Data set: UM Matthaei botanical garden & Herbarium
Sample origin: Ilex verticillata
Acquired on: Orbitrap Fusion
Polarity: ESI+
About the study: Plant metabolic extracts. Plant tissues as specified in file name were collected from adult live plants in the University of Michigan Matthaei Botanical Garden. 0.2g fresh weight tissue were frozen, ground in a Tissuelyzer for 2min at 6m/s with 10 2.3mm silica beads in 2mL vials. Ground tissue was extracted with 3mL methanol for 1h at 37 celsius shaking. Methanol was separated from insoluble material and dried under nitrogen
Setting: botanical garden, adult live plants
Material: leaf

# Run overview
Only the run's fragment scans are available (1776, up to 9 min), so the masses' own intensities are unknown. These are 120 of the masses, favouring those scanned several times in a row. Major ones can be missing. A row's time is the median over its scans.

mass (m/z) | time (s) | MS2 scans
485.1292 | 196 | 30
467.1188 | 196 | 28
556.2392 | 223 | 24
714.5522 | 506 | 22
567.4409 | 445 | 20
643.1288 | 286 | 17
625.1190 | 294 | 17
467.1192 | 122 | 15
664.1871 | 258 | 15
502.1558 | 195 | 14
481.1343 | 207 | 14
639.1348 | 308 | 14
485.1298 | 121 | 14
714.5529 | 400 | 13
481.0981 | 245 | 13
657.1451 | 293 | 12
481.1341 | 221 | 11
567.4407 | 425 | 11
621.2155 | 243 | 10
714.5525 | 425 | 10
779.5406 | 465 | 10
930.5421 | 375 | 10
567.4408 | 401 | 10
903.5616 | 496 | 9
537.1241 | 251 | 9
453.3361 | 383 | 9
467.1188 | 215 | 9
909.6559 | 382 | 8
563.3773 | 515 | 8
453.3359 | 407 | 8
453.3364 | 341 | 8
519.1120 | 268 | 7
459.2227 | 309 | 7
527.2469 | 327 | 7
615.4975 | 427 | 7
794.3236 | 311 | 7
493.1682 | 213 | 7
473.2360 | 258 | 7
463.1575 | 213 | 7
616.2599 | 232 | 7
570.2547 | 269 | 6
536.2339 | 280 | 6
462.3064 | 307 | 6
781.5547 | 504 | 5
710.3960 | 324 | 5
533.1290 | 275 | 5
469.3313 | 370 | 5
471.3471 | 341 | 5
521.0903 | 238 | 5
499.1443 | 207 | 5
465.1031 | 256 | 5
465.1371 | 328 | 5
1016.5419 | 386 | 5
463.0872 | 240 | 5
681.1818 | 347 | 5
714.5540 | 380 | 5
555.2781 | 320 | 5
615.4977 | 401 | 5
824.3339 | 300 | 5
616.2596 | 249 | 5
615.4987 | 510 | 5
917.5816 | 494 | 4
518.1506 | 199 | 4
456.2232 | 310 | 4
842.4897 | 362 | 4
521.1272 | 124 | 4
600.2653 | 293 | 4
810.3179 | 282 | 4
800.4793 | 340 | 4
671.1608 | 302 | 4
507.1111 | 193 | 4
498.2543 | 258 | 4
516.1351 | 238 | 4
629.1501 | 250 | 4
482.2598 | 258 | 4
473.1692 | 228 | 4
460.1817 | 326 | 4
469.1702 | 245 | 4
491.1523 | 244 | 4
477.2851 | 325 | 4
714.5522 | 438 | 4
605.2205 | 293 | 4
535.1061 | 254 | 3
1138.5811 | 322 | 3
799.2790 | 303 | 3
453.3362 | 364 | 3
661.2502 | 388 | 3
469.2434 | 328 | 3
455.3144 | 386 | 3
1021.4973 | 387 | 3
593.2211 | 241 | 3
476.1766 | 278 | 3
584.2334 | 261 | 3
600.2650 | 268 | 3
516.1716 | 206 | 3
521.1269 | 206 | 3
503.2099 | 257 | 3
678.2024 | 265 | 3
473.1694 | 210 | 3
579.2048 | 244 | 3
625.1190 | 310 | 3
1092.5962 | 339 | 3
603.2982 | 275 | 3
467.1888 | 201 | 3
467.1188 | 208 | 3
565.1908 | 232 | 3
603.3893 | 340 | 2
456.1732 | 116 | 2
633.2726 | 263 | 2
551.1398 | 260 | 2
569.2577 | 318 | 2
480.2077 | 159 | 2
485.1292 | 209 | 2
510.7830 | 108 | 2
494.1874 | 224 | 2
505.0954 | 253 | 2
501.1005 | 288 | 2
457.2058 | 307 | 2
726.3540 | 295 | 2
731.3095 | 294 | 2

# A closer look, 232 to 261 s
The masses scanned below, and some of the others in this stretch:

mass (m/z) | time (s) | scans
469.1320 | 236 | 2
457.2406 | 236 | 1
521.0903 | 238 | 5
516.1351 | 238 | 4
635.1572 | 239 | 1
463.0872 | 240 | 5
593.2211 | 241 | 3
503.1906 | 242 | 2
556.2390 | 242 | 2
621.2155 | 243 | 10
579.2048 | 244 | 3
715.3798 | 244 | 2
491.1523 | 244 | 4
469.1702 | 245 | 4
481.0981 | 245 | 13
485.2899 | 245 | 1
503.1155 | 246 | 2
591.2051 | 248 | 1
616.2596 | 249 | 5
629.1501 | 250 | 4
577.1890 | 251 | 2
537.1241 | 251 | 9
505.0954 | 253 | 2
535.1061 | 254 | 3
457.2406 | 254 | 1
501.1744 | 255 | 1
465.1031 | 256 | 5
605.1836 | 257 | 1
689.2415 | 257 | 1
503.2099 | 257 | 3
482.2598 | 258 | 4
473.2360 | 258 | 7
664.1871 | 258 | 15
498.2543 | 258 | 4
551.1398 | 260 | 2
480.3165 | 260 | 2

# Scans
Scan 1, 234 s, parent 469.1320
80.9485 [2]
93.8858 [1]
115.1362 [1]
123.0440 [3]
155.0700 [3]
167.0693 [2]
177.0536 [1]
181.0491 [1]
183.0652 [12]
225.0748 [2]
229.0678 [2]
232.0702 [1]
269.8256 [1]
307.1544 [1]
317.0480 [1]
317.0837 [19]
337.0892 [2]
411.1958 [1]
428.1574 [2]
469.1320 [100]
Likely Gaultherin, COC(=O)c1ccccc1OC1OC(COC2OCC(O)C(O)C2O)C(O)C(O)C1O or a close isomer (C19H26O12, [M+Na]+). Estimated probability 0.74.
Peak formulas, by exact mass:
  469.1320 = C19H26NaO12+ (precursor)
  337.0892 = C14H18NaO8+
  317.0837 = C11H18NaO9+
  317.0480 = C10H14NaO10+
  307.1544 = C17H23O5+
  229.0678 = C8H14NaO6+
  225.0748 = C11H13O5+
  183.0652 = C9H11O4+
  181.0491 = C9H9O4+
  155.0700 = C8H11O3+
  123.0440 = C7H7O2+

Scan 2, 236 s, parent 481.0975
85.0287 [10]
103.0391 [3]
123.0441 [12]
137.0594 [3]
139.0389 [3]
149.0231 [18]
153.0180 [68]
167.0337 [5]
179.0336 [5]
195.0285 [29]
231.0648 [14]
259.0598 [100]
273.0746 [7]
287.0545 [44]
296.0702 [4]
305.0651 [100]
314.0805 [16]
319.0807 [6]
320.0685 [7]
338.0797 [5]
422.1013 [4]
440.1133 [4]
Likely formula C21H20O13 ([M+H]+, ion C21H21O13+). Estimated probability 0.98. Class: Flavonoids.
Peak formulas, by exact mass:
  319.0807 = C16H15O7+
  305.0651 = C15H13O7+
  287.0545 = C15H11O6+
  273.0746 = C15H13O5+
  259.0598 = C14H11O5+
  231.0648 = C13H11O4+
  195.0285 = C9H7O5+
  179.0336 = C9H7O4+
  167.0337 = C8H7O4+
  153.0180 = C7H5O4+
  149.0231 = C8H5O3+
  123.0441 = C7H7O2+
  85.0287 = C4H5O2+

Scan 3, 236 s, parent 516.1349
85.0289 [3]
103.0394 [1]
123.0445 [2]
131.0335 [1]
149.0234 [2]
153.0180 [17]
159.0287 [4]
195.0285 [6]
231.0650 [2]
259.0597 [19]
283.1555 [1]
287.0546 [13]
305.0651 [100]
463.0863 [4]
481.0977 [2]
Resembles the [M+NH4]+ spectrum of a known compound (O=C1c2c(O)cc(O)cc2OC(c2ccc(O)c(OC3OC(CO)C(O)C(O)C3O)c2)C1O, m/z 484.1450); the precursor differs by +O2. (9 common, 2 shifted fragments) Formula C21H22O14, [M+NH4]+. The formula is firmer than the structure.
Peak formulas, by exact mass:
  305.0651 = C15H13O7+
  287.0546 = C15H11O6+
  259.0597 = C14H11O5+
  231.0650 = C13H11O4+
  195.0285 = C9H7O5+
  159.0287 = C6H7O5+
  153.0180 = C7H5O4+
  149.0234 = C8H5O3+
  131.0335 = C5H7O4+
  123.0445 = C7H7O2+
  85.0289 = C4H5O2+

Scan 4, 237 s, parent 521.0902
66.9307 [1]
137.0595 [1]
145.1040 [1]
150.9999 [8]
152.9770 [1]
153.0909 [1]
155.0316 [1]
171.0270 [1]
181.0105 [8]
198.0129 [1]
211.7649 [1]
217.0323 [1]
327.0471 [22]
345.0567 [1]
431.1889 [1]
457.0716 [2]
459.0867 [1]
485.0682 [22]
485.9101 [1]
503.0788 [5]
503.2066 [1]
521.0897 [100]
Appears at about the same time as scan 3, and together they fit one molecule, C21H22O14, as [M+NH4]+ there and [M+Na]+ here. So this ion is probably C21H22NaO14+.
Peak formulas, by exact mass:
  521.0897 = C21H22NaO14+ (precursor)
  503.0788 = C21H20NaO13+ (H2O lost)
  327.0471 = C15H12NaO7+
  217.0323 = C6H10NaO7+
  181.0105 = C6H6NaO5+
  155.0316 = C5H8NaO4+
  150.9999 = C5H4NaO4+

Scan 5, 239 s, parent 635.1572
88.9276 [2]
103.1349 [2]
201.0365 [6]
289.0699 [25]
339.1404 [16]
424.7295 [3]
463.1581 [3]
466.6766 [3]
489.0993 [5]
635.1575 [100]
Best ion formula, uncertain: C27H32NaO16+. Estimated probability 0.73.
Peak formulas, by exact mass:
  635.1575 = C27H32NaO16+ (precursor)
  489.0993 = C21H22NaO12+
  339.1404 = C15H24NaO7+
  201.0365 = C6H10NaO6+

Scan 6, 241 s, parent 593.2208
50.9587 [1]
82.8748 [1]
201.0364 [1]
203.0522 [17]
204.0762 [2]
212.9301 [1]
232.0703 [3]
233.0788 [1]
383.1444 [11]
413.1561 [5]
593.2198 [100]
Likely formula C27H38O13 ([M+Na]+, ion C27H38NaO13+). Estimated probability 0.98.
Peak formulas, by exact mass:
  593.2198 = C27H38NaO13+ (precursor)
  413.1561 = C21H26NaO7+
  233.0788 = C11H14NaO4+
  232.0703 = C11H13NaO4+•
  204.0762 = C10H13NaO3+•
  203.0522 = C6H12NaO6+
  201.0364 = C6H10NaO6+
Chance of each structure for C27H38O13 [M+Na]+:
  COc1cc(CCCO)ccc1OC(CO)C(OC1OC(CO)C(O)C(O)C1O)c1cc(OC)c(O)c(OC)c1 (in silico) (0.06)
  Rourinoside, COc1cc(C(OC2OC(CO)C(O)C(O)C2O)C(CO)Oc2c(OC)cc(CCCO)cc2OC)ccc1O (0.05)
  not listed (0.89)

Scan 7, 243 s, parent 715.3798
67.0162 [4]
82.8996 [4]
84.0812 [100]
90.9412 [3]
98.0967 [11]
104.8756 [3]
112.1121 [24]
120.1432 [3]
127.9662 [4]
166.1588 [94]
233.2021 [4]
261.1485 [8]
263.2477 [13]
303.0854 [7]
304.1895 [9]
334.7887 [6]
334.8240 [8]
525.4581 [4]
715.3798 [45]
Fragments with one fitting formula: 166.1588 C11H20N+, 112.1121 C7H14N+, 98.0967 C6H12N+, 84.0812 C5H10N+. Candidate ion formulas, none certain: C38H55N2O11+, score 0.15.

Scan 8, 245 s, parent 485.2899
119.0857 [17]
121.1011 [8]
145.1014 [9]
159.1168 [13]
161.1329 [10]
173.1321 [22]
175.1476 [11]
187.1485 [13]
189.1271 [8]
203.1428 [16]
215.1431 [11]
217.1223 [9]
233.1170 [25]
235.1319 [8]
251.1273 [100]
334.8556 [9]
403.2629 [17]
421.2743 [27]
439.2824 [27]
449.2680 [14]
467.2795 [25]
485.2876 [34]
Ion formula C29H41O6+; adduct and structure open. Estimated probability 1.00.
Peak formulas, by exact mass:
  485.2876 = C29H41O6+ (precursor)
  467.2795 = C29H39O5+ (H2O lost)
  449.2680 = C29H37O4+ (2 H2O lost)
  439.2824 = C28H39O4+ (CH2O2 lost)
  421.2743 = C28H37O3+ (CH2O2 + H2O lost)
  403.2629 = C28H35O2+
  251.1273 = C14H19O4+
  235.1319 = C14H19O3+
  233.1170 = C14H17O3+
  217.1223 = C14H17O2+
  215.1431 = C15H19O+
  203.1428 = C14H19O+
  189.1271 = C13H17O+
  187.1485 = C14H19+
  175.1476 = C13H19+
  173.1321 = C13H17+
  161.1329 = C12H17+
  159.1168 = C12H15+
  145.1014 = C11H13+
  121.1011 = C9H13+
  119.0857 = C9H11+

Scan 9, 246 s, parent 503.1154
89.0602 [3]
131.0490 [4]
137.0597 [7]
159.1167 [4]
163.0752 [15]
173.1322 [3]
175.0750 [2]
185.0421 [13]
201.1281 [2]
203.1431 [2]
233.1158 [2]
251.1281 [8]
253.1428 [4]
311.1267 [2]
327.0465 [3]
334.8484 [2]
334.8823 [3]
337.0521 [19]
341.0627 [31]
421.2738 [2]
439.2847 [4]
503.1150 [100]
Likely formula C22H24O12 ([M+Na]+, ion C22H24NaO12+). Estimated probability 0.99.
Peak formulas, by exact mass:
  503.1150 = C22H24NaO12+ (precursor)
  341.0627 = C16H14NaO7+
  337.0521 = C13H14NaO9+
  327.0465 = C15H12NaO7+
  253.1428 = C14H21O4+
  251.1281 = C14H19O4+
  233.1158 = C12H18NaO3+
  203.1431 = C14H19O+
  201.1281 = C14H17O+
  185.0421 = C6H10NaO5+
  175.0750 = C11H11O2+
  173.1322 = C13H17+
  163.0752 = C10H11O2+
  159.1167 = C12H15+
  137.0597 = C8H9O2+
  131.0490 = C9H7O+
  89.0602 = C4H9O2+

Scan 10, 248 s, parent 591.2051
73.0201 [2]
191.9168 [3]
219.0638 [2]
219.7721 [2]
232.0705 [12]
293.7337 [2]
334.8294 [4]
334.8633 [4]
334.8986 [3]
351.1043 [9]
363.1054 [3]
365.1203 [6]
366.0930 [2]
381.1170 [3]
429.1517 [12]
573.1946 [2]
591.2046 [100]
[M+Na]+ of C27H36O13; a weak lead is Citrusin B, COc1cc(C(O)C(CO)Oc2c(OC)cc(C=CCO)cc2OC)ccc1OC1OC(CO)C(O)C(O)C1O or something close to it. Estimated probability 0.57.
Peak formulas, by exact mass:
  591.2046 = C27H36NaO13+ (precursor)
  573.1946 = C27H34NaO12+ (H2O lost)
  429.1517 = C21H26NaO8+
  365.1203 = C16H22NaO8+
  363.1054 = C16H20NaO8+
  351.1043 = C15H20NaO8+
  232.0705 = C11H13NaO4+•
  219.0638 = C10H12NaO4+

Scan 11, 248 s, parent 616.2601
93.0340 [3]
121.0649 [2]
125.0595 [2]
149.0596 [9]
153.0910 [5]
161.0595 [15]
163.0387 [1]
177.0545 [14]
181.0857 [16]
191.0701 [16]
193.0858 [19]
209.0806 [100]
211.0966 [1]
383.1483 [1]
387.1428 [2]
[M+NH4]+ of C28H38O14; a weak lead is COc1cc(C=CCO)cc(OC)c1OC(CO)C(O)c1cc(OC)c(OC2OC(CO)C(O)C(O)C2O)c(OC)c1 or something close to it. Estimated probability 0.52. Class: Lignan glycosides.
Peak formulas, by exact mass:
  209.0806 = C11H13O4+
  193.0858 = C11H13O3+
  191.0701 = C11H11O3+
  181.0857 = C10H13O3+
  177.0545 = C10H9O3+
  161.0595 = C10H9O2+
  153.0910 = C9H13O2+
  149.0596 = C9H9O2+
Chance of each structure for C28H38O14 [M+NH4]+:
  COc1cc(C=CCO)cc(OC)c1OC(CO)C(O)c1cc(OC)c(OC2OC(CO)C(O)C(O)C2O)c(OC)c1 (0.11)
  COc1cc(C(O)C(COC2OC(CO)C(O)C(O)C2O)Oc2c(OC)cc(C=CCO)cc2OC)cc(OC)c1O (0.09)
  COc1cc(C(O)C(CO)Oc2c(OC)cc(C=CCOC3OC(CO)C(O)C(O)C3O)cc2OC)cc(OC)c1O (0.04)
  COc1cc(C(O)C(COC2C(O)OC(CO)C(O)C2O)Oc2c(OC)cc(C=CCO)cc2OC)cc(OC)c1O (0.03)
  not listed (0.73)

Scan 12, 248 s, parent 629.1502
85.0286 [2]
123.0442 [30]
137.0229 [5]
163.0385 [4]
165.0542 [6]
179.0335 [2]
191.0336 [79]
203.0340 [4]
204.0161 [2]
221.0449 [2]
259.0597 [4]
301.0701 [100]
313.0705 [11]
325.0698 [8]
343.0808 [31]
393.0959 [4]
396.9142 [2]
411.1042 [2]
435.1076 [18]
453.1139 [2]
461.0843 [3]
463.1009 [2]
[M+H]+ of C30H28O15; a weak lead is O=C1CC(c2ccc(O)c(OC3OC(C(=O)O)C(O)C(O)C3O)c2)c2c(O)cc3c(c2O1)CC(O)C(c1ccc(O)c(O)c1)O3 or something close to it. Estimated probability 0.52. Class: Flavonoids.
Peak formulas, by exact mass:
  435.1076 = C24H19O8+
  343.0808 = C18H15O7+
  325.0698 = C18H13O6+
  313.0705 = C17H13O6+
  301.0701 = C16H13O6+
  259.0597 = C14H11O5+
  191.0336 = C10H7O4+
  165.0542 = C9H9O3+
  137.0229 = C7H5O3+
  123.0442 = C7H7O2+
Chance of each structure for C30H28O15 [M+H]+:
  O=C1CC(c2ccc(O)c(OC3OC(C(=O)O)C(O)C(O)C3O)c2)c2c(O)cc3c(c2O1)CC(O)C(c1ccc(O)c(O)c1)O3 (0.21)
  not listed (0.79)

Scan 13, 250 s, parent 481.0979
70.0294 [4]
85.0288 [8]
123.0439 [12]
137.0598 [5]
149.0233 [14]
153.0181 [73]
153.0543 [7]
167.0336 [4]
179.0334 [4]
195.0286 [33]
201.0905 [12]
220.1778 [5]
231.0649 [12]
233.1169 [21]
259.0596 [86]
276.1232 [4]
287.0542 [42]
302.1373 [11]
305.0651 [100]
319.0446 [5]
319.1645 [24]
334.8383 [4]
Likely formula C21H20O13 ([M+H]+, ion C21H21O13+). Estimated probability 0.98.
Peak formulas, by exact mass:
  319.0446 = C15H11O8+
  305.0651 = C15H13O7+
  287.0542 = C15H11O6+
  259.0596 = C14H11O5+
  233.1169 = C14H17O3+
  231.0649 = C13H11O4+
  201.0905 = C13H13O2+
  195.0286 = C9H7O5+
  179.0334 = C9H7O4+
  167.0336 = C8H7O4+
  153.0543 = C8H9O3+
  153.0181 = C7H5O4+
  149.0233 = C8H5O3+
  137.0598 = C8H9O2+
  123.0439 = C7H7O2+
  85.0288 = C4H5O2+

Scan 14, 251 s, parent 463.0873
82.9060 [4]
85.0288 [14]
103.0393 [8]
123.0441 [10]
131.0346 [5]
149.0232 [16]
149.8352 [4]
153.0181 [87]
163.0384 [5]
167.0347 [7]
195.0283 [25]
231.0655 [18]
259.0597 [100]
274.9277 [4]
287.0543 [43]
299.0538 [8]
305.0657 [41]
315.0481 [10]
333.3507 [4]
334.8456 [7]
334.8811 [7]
This mass peaks at the same time as that of scan 2, and the two masses fit one molecule, C21H20O13, as [M+H]+ there and [M+H-H2O]+ here. That would make the ion C21H19O12+.
Peak formulas, by exact mass:
  305.0657 = C15H13O7+
  299.0538 = C16H11O6+
  287.0543 = C15H11O6+
  259.0597 = C14H11O5+
  231.0655 = C13H11O4+
  195.0283 = C9H7O5+
  167.0347 = C8H7O4+
  163.0384 = C9H7O3+
  153.0181 = C7H5O4+
  149.0232 = C8H5O3+
  131.0346 = C5H7O4+
  123.0441 = C7H7O2+
  103.0393 = C4H7O3+
  85.0288 = C4H5O2+

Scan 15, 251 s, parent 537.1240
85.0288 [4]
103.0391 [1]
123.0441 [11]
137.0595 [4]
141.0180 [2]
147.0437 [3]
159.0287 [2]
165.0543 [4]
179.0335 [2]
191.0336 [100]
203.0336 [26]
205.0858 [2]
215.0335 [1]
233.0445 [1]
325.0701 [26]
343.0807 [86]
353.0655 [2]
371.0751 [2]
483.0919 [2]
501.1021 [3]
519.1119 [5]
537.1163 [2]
Likely formula C24H24O14 ([M+H]+, ion C24H25O14+). Estimated probability 0.98.
Peak formulas, by exact mass:
  519.1119 = C24H23O13+ (H2O lost)
  343.0807 = C18H15O7+
  325.0701 = C18H13O6+
  203.0336 = C11H7O4+
  191.0336 = C10H7O4+
  123.0441 = C7H7O2+
  85.0288 = C4H5O2+

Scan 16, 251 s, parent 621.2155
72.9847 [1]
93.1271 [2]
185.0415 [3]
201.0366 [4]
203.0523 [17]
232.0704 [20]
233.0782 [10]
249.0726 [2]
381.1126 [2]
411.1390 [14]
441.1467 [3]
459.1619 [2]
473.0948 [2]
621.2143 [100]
Likely formula C28H38O14 ([M+Na]+, ion C28H38NaO14+). Estimated probability 0.99.
Peak formulas, by exact mass:
  621.2143 = C28H38NaO14+ (precursor)
  473.0948 = C19H21O14+
  459.1619 = C22H28NaO9+
  249.0726 = C11H14NaO5+
  233.0782 = C11H14NaO4+
  232.0704 = C11H13NaO4+•
  203.0523 = C6H12NaO6+
  201.0366 = C6H10NaO6+
  185.0415 = C6H10NaO5+
Chance of each structure for C28H38O14 [M+Na]+:
  COc1cc(C(OC2OC(CO)C(O)C(O)C2O)C(CO)Oc2c(OC)cc(C=CCO)cc2OC)cc(OC)c1O (0.49)
  COc1cc(C(O)C(COC2OC(CO)C(O)C(O)C2O)Oc2c(OC)cc(CC=CO)cc2OC)cc(OC)c1O (0.10)
  COc1cc(C(O)C(COC2C(O)OC(CO)C(O)C2O)Oc2c(OC)cc(C=CCO)cc2OC)cc(OC)c1O (0.04)
  not listed (0.37)

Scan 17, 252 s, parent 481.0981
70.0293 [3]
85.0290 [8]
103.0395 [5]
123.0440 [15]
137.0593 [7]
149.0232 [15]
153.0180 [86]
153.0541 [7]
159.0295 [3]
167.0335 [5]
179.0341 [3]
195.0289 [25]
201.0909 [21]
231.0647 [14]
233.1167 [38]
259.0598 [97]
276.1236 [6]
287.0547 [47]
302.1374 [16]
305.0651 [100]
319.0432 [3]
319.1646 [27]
Likely formula C21H20O13 ([M+H]+, ion C21H21O13+). Estimated probability 0.97. Class: Flavonoids.
Peak formulas, by exact mass:
  305.0651 = C15H13O7+
  287.0547 = C15H11O6+
  259.0598 = C14H11O5+
  233.1167 = C14H17O3+
  231.0647 = C13H11O4+
  201.0909 = C13H13O2+
  195.0289 = C9H7O5+
  167.0335 = C8H7O4+
  153.0541 = C8H9O3+
  153.0180 = C7H5O4+
  149.0232 = C8H5O3+
  137.0593 = C8H9O2+
  123.0440 = C7H7O2+
  103.0395 = C4H7O3+
  85.0290 = C4H5O2+

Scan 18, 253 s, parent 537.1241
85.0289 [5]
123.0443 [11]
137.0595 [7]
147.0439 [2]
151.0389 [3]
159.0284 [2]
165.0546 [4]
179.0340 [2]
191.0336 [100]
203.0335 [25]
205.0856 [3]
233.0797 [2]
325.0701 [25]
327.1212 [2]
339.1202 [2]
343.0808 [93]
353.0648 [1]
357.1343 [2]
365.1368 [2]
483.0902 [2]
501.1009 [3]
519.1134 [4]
Likely formula C24H24O14 ([M+H]+, ion C24H25O14+). Estimated probability 0.98.
Peak formulas, by exact mass:
  519.1134 = C24H23O13+ (H2O lost)
  343.0808 = C18H15O7+
  325.0701 = C18H13O6+
  203.0335 = C11H7O4+
  191.0336 = C10H7O4+
  137.0595 = C8H9O2+
  123.0443 = C7H7O2+
  85.0289 = C4H5O2+

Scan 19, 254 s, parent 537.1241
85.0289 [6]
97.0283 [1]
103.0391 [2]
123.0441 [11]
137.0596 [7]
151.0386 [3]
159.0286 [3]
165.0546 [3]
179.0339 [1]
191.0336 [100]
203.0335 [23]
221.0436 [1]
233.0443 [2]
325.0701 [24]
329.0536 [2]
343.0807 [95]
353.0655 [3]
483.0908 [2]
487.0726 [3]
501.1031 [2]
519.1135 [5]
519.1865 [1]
Likely formula C24H24O14 ([M+H]+, ion C24H25O14+). Estimated probability 0.98.
Peak formulas, by exact mass:
  519.1135 = C24H23O13+ (H2O lost)
  343.0807 = C18H15O7+
  325.0701 = C18H13O6+
  203.0335 = C11H7O4+
  191.0336 = C10H7O4+
  137.0596 = C8H9O2+
  123.0441 = C7H7O2+
  85.0289 = C4H5O2+

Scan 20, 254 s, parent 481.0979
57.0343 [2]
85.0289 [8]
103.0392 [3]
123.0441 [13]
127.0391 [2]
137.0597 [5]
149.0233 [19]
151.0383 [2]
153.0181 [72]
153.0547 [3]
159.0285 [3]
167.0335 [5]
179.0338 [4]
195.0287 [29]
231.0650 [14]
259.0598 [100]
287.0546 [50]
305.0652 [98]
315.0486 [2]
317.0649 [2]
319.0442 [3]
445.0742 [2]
Likely formula C21H20O13 ([M+H]+, ion C21H21O13+). Estimated probability 1.00.
Peak formulas, by exact mass:
  305.0652 = C15H13O7+
  287.0546 = C15H11O6+
  259.0598 = C14H11O5+
  231.0650 = C13H11O4+
  195.0287 = C9H7O5+
  167.0335 = C8H7O4+
  153.0181 = C7H5O4+
  149.0233 = C8H5O3+
  137.0597 = C8H9O2+
  123.0441 = C7H7O2+
  85.0289 = C4H5O2+

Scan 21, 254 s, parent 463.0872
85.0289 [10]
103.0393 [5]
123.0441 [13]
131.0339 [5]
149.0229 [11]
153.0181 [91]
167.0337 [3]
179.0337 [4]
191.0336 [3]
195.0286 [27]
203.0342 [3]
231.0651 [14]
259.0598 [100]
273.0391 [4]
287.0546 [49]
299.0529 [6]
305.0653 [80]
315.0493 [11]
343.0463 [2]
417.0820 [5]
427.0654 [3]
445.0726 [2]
This mass peaks at the same time as that of scan 2, and together they fit one molecule, C21H20O13, as [M+H]+ there and [M+H-H2O]+ here. The ion is then C21H19O12+.
Peak formulas, by exact mass:
  417.0820 = C20H17O10+ (CH2O2 lost)
  315.0493 = C16H11O7+
  305.0653 = C15H13O7+
  287.0546 = C15H11O6+
  259.0598 = C14H11O5+
  231.0651 = C13H11O4+
  195.0286 = C9H7O5+
  179.0337 = C9H7O4+
  153.0181 = C7H5O4+
  149.0229 = C8H5O3+
  131.0339 = C5H7O4+
  123.0441 = C7H7O2+
  103.0393 = C4H7O3+
  85.0289 = C4H5O2+

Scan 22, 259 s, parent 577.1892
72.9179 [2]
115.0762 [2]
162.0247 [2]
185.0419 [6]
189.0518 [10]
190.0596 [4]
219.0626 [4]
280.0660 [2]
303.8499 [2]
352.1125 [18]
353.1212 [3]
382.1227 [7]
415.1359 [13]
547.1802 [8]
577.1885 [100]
Likely formula C26H34O13 ([M+Na]+, ion C26H34NaO13+). Estimated probability 0.97.
Peak formulas, by exact mass:
  577.1885 = C26H34NaO13+ (precursor)
  547.1802 = C25H32NaO12+ (CH2O lost)
  415.1359 = C20H24NaO8+
  382.1227 = C16H23NaO9+•
  353.1212 = C15H22NaO8+
  352.1125 = C15H21NaO8+•
  219.0626 = C10H12NaO4+
  190.0596 = C9H11NaO3+•
  189.0518 = C9H10NaO3+
  185.0419 = C6H10NaO5+
  115.0762 = C6H11O2+

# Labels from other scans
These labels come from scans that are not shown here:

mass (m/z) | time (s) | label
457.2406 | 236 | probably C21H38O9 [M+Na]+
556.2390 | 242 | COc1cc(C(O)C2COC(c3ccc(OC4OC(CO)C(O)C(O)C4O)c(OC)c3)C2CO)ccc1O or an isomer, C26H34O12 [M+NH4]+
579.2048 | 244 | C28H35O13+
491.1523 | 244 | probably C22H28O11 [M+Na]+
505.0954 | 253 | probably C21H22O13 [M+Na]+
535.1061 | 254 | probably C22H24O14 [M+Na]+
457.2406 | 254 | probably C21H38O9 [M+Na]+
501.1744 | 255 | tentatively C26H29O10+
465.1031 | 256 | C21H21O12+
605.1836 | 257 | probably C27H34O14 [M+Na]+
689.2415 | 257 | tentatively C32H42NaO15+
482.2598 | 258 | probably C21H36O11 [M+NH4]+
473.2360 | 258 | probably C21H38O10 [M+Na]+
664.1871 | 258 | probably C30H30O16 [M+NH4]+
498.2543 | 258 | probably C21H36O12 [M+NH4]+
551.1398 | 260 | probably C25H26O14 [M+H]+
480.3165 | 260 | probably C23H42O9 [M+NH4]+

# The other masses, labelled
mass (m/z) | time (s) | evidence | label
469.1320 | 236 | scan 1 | likely Gaultherin or an isomer, C19H26O12 [M+Na]+
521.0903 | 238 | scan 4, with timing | probably [M+Na]+ of the molecule that gives 516.1351 (C21H22O14)
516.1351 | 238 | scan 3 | probably C21H22O14 [M+NH4]+
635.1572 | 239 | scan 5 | tentatively C27H32NaO16+
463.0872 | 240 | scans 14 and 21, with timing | probably [M+H-H2O]+ of the molecule that gives 481.0981 (C21H20O13)
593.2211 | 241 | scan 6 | probably C27H38O13 [M+Na]+
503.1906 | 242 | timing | probably [M+H-2H2O]+ of the molecule that gives 556.2390 (C26H34O12)
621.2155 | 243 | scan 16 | probably C28H38O14 [M+Na]+
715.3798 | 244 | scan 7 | unknown
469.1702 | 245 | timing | probably [M+H]+ of the molecule that gives 491.1523 (C22H28O11)
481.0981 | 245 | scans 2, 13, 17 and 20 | probably C21H20O13 [M+H]+
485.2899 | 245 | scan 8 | C29H41O6+
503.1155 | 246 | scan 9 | probably C22H24O12 [M+Na]+
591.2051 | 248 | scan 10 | tentatively Citrusin B or an isomer, C27H36O13 [M+Na]+
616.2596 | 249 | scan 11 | tentatively COc1cc(C=CCO)cc(OC)c1OC(CO)C(O)c1cc(OC)c(OC2OC(CO)C(O)C(O)C2O)c(OC)c1 or an isomer, C28H38O14 [M+NH4]+
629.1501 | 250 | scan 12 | tentatively O=C1CC(c2ccc(O)c(OC3OC(C(=O)O)C(O)C(O)C3O)c2)c2c(O)cc3c(c2O1)CC(O)C(c1ccc(O)c(O)c1)O3 or an isomer, C30H28O15 [M+H]+
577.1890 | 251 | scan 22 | probably C26H34O13 [M+Na]+
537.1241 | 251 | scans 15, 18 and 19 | probably C24H24O14 [M+H]+
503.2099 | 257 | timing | probably [M+Na]+ of the molecule that gives 498.2543 (C21H36O12)

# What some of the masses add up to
- At 238 s, 2 masses probably come from one molecule, C21H22O14: 516.1351 [M+NH4]+ and 521.0903 [M+Na]+.
- At 242 s, 2 masses probably come from one molecule, COc1cc(C(O)C2COC(c3ccc(OC4OC(CO)C(O)C(O)C4O)c(OC)c3)C2CO)ccc1O or an isomer (C26H34O12): 556.2390 [M+NH4]+ and 503.1906 [M+H-2H2O]+.
- At 244 s, 2 masses probably come from one molecule, C22H28O11: 491.1523 [M+Na]+ and 469.1702 [M+H]+.
- At 245 s, 2 masses probably come from one molecule, C21H20O13: 481.0981 [M+H]+ and 463.0872 [M+H-H2O]+.
- At 258 s, 2 masses probably come from one molecule, C21H36O12: 498.2543 [M+NH4]+ and 503.2099 [M+Na]+.